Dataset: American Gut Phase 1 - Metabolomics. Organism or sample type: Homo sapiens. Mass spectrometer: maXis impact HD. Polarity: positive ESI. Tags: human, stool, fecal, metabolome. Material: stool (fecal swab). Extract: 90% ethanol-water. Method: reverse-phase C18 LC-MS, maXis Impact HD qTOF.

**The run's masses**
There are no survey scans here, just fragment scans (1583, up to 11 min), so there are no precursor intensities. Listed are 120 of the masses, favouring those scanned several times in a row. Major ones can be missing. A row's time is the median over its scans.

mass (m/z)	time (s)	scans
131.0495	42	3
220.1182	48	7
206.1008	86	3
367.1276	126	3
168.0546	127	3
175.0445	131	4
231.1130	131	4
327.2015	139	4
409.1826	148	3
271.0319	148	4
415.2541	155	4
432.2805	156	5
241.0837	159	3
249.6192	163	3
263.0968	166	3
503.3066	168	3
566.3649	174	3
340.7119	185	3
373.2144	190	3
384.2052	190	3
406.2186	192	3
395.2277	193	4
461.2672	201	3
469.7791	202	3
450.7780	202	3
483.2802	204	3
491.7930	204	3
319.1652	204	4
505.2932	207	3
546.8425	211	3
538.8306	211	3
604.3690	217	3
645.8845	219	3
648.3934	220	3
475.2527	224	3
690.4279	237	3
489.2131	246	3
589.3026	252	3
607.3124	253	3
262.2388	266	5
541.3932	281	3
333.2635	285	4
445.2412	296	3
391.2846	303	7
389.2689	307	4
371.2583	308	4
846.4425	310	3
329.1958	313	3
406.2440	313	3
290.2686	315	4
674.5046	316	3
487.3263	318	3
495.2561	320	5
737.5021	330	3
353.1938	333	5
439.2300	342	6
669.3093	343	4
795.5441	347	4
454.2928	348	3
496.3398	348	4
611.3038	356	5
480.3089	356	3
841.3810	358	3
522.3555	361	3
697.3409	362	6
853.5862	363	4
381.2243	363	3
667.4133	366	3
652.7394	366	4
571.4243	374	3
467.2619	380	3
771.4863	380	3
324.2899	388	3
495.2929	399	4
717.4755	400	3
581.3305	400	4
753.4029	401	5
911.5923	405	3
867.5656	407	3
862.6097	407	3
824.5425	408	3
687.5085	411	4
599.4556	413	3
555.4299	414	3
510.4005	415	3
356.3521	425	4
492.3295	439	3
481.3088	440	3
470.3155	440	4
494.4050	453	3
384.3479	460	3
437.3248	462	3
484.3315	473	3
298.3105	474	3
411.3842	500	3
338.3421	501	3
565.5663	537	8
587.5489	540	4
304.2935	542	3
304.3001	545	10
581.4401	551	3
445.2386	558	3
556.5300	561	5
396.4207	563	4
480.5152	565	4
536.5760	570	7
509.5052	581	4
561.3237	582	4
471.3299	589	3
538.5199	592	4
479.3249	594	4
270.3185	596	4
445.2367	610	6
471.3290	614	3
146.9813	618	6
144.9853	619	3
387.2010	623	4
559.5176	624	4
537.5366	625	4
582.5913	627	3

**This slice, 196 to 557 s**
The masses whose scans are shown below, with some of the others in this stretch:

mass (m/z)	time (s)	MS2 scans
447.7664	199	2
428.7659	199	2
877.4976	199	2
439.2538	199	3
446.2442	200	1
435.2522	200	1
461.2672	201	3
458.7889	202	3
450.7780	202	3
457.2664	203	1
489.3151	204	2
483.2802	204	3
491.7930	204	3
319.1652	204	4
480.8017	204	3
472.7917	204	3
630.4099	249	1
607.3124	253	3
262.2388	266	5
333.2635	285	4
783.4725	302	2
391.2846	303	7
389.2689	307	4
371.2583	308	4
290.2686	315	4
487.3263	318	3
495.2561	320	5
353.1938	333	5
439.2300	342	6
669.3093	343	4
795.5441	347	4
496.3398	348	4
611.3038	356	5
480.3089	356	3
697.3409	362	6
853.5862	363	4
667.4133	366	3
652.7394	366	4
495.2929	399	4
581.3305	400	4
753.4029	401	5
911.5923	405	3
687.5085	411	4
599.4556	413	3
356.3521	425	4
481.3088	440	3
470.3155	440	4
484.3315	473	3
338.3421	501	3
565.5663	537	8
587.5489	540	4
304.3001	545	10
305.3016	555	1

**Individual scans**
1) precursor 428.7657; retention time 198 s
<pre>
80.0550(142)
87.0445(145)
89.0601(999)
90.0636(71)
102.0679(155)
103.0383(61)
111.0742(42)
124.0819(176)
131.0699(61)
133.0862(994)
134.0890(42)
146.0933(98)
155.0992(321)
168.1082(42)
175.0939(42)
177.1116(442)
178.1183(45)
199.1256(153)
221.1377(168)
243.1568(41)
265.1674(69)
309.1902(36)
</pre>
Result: Fragments with one fitting formula: 103.0383 C4H7O3+, 89.0601 C4H9O2+, 87.0445 C4H7O2+. Commonly read as 89.0601 (polyethylene glycol unit), though other structures fit.

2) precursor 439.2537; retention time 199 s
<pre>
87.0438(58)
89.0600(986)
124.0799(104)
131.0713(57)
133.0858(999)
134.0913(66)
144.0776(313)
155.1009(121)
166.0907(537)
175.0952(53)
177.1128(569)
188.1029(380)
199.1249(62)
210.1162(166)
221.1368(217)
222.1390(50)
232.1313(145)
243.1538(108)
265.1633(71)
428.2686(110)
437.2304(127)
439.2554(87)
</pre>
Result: Best ion formula, uncertain: C20H39O10+. Another ion of the same compound would help confirm this. (p = 0.69).
Assigned peaks: m/z 439.2554 C20H39O10+ (precursor); m/z 265.1633 C12H25O6+; m/z 221.1368 C10H21O5+; m/z 177.1128 C8H17O4+; m/z 175.0952 C8H15O4+; m/z 89.0600 C4H9O2+; m/z 87.0438 C4H7O2+

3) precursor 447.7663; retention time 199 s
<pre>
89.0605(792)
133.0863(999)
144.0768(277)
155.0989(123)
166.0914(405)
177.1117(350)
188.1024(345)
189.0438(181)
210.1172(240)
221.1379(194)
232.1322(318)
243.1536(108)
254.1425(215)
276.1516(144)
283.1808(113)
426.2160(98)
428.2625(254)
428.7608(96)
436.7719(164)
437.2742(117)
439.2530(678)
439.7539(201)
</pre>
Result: Fragments with one fitting formula: 89.0605 C4H9O2+. Commonly read as 89.0605 (polyethylene glycol unit), though other structures fit.

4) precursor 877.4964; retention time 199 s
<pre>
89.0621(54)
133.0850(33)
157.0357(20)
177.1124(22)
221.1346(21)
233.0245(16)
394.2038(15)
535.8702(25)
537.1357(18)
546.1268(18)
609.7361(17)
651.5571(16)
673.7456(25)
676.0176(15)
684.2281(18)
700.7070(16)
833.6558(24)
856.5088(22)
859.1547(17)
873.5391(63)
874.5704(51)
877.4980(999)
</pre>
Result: Best ion formula, uncertain: C38H78NaO20+. Another ion of the same compound would help confirm this.

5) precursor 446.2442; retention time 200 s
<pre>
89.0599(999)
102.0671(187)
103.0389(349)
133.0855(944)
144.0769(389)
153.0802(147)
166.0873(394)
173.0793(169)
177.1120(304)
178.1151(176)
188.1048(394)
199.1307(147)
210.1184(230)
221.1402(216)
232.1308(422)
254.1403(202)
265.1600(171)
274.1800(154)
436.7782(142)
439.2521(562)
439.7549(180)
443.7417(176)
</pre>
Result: Fragments with one fitting formula: 103.0389 C4H7O3+, 89.0599 C4H9O2+. Commonly read as 89.0599 (polyethylene glycol unit), though other structures fit.

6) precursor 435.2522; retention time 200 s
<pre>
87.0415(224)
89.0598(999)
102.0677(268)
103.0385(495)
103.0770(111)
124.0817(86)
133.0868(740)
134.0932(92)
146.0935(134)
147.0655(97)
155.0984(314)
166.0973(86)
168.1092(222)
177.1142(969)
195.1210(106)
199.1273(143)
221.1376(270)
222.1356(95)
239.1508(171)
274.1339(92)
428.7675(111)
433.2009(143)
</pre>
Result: Fragments with one fitting formula: 103.0385 C4H7O3+, 89.0598 C4H9O2+. Commonly read as 89.0598 (polyethylene glycol unit), though other structures fit.

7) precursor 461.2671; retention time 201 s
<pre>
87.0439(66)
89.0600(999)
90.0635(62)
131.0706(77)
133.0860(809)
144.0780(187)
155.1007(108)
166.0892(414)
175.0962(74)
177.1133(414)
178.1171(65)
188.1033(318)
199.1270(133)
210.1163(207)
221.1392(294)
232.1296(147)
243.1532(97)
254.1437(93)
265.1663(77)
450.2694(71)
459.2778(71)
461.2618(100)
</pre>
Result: Fragments with one fitting formula: 131.0706 C6H11O3+, 89.0600 C4H9O2+, 87.0439 C4H7O2+. Commonly read as 89.0600 (polyethylene glycol unit), though other structures fit.

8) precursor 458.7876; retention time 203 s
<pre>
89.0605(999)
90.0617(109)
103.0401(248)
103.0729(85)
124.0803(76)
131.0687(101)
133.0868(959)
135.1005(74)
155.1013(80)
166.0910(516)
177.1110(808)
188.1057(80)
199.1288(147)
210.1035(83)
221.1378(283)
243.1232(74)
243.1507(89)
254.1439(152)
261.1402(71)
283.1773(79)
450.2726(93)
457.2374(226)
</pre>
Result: Fragments with one fitting formula: 135.1005 C6H15O3+, 89.0605 C4H9O2+. Commonly read as 89.0605 (polyethylene glycol unit), though other structures fit.

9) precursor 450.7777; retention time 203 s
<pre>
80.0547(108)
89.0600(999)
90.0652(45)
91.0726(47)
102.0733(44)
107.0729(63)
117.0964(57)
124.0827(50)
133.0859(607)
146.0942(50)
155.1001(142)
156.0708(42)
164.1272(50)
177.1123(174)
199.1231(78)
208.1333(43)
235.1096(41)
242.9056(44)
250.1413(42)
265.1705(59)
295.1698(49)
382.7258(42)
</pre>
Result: Fragments with one fitting formula: 164.1272 C7H18NO3+, 89.0600 C4H9O2+. Commonly read as 89.0600 (polyethylene glycol unit), though other structures fit.

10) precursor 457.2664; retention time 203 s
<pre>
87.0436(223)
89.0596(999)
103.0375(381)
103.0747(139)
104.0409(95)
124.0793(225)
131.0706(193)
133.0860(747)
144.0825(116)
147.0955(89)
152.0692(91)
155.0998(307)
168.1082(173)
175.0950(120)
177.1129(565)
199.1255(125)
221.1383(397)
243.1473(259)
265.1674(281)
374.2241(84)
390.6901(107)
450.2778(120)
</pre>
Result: The ion is C20H41O11+. A better scan would help confirm this. (p = 0.92).
Assigned peaks: m/z 221.1383 C10H21O5+; m/z 177.1129 C8H17O4+; m/z 131.0706 C6H11O3+; m/z 103.0747 C5H11O2+; m/z 89.0596 C4H9O2+; m/z 87.0436 C4H7O2+

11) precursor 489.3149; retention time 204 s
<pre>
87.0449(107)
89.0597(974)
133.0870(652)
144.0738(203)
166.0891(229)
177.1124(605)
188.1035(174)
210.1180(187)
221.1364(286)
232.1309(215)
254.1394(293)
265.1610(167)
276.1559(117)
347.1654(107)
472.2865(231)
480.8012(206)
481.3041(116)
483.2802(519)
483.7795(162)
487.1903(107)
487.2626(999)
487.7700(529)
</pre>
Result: Losses from the precursor: NH3 to 472.2865. Fragments with one fitting formula: 89.0597 C4H9O2+, 87.0449 C4H7O2+. Commonly read as 89.0597 (polyethylene glycol unit), though other structures fit.

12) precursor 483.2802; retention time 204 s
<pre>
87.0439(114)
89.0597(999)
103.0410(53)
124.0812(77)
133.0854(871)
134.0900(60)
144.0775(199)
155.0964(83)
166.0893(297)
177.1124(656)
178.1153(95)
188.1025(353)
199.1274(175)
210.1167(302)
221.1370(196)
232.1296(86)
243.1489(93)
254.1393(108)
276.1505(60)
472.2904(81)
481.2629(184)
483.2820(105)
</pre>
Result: Fragments with one fitting formula: 89.0597 C4H9O2+, 87.0439 C4H7O2+. Commonly read as 89.0597 (polyethylene glycol unit), though other structures fit.

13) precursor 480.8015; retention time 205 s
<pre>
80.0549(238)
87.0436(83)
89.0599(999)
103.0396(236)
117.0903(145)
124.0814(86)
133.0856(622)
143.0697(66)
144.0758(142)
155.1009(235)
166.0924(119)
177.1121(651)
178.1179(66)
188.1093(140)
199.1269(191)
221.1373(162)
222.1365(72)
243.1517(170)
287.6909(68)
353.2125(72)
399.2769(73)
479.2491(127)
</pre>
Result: Fragments with one fitting formula: 144.0758 C5H10N3O2+, 103.0396 C4H7O3+, 89.0599 C4H9O2+, 87.0436 C4H7O2+. Commonly read as 89.0599 (polyethylene glycol unit), though other structures fit.

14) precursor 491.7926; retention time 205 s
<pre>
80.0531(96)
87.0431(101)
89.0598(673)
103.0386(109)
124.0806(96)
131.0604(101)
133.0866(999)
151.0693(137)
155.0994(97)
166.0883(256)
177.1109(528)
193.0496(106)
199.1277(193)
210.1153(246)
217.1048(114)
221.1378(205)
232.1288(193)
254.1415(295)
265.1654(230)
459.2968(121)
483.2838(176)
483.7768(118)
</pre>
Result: Fragments with one fitting formula: 131.0604 C8H7N2+, 103.0386 C4H7O3+, 89.0598 C4H9O2+, 87.0431 C4H7O2+. Commonly read as 89.0598 (polyethylene glycol unit), though other structures fit.

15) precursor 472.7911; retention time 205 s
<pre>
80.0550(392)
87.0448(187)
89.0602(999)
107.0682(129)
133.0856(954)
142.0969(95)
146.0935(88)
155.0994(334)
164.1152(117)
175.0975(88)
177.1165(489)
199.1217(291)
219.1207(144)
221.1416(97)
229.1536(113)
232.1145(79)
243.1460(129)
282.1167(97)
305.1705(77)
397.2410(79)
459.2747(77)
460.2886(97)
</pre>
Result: Fragments with one fitting formula: 142.0969 C6H12N3O+, 89.0602 C4H9O2+, 87.0448 C4H7O2+. Commonly read as 89.0602 (polyethylene glycol unit), though other structures fit.

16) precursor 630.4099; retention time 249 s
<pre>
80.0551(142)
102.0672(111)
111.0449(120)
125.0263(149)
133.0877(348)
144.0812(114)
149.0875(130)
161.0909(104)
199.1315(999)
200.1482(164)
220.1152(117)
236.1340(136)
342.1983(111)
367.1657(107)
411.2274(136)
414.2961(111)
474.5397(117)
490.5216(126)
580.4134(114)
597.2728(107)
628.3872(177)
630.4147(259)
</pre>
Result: Best ion formula, uncertain: C29H60NO13+. A better scan would help confirm this.

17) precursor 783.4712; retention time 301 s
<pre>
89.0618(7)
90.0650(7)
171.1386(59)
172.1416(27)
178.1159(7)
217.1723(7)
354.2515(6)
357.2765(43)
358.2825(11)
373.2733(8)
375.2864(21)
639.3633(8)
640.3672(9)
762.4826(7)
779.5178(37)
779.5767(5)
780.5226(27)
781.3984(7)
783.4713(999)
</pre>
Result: Best ion formula, uncertain: C36H72NaO16+.

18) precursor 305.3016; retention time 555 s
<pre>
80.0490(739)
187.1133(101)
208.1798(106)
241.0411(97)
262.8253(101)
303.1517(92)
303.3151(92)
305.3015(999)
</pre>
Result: Best ion formula, uncertain: C21H38N+. What was isolated is the M+1 isotope of that ion. (p = 0.51)

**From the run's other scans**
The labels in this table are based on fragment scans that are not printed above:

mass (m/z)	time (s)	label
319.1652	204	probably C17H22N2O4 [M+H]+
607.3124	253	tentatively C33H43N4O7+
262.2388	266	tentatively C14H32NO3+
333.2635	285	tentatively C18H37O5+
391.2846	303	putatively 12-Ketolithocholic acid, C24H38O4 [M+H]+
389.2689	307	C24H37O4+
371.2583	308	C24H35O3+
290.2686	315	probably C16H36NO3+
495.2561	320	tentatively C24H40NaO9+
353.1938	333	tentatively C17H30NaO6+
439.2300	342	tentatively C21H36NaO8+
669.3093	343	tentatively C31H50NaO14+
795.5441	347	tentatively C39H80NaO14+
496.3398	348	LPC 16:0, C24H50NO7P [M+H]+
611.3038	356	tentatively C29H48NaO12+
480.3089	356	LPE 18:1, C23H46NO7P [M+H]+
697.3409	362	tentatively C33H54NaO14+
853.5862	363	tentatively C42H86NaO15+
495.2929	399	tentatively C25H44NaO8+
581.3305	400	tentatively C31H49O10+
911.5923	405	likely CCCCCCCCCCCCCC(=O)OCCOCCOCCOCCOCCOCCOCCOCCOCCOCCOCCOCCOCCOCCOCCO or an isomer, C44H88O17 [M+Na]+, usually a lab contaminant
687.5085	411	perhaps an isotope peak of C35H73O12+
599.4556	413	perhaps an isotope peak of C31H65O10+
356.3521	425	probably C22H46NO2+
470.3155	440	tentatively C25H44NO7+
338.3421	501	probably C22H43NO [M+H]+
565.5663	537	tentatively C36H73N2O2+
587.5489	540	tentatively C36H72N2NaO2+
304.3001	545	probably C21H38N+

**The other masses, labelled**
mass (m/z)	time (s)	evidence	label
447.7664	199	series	probably a PEG-type polymer or detergent, one of a series 44.026 Da apart in neutral mass
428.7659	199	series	probably a PEG-type polymer or detergent, one of a series 44.026 Da apart in neutral mass
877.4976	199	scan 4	tentatively C38H78NaO20+
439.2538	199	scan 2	tentatively C20H39O10+, in a PEG-type series, so probably a contaminant
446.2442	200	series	probably a PEG-type polymer or detergent, one of a series 44.026 Da apart in neutral mass
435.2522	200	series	probably a PEG-type polymer or detergent, one of a series 44.026 Da apart in neutral mass
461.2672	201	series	probably a PEG-type polymer or detergent, one of a series 44.026 Da apart in neutral mass
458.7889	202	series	probably a PEG-type polymer or detergent, one of a series 44.026 Da apart in neutral mass
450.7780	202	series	probably a PEG-type polymer or detergent, one of a series 44.026 Da apart in neutral mass
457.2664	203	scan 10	probably C20H41O11+, in a PEG-type series, so probably a contaminant
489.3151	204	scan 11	unassigned
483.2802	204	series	probably a PEG-type polymer or detergent, one of a series 44.026 Da apart in neutral mass
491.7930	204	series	probably a PEG-type polymer or detergent, one of a series 44.026 Da apart in neutral mass
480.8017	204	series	probably a PEG-type polymer or detergent, one of a series 44.026 Da apart in neutral mass
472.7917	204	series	probably a PEG-type polymer or detergent, one of a series 44.026 Da apart in neutral mass
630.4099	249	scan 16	tentatively C29H60NO13+
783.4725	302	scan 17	tentatively C36H72NaO16+
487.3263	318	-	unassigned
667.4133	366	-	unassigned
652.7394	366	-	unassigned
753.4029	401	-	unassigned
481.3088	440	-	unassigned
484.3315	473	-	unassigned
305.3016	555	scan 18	perhaps an isotope peak of C21H38N+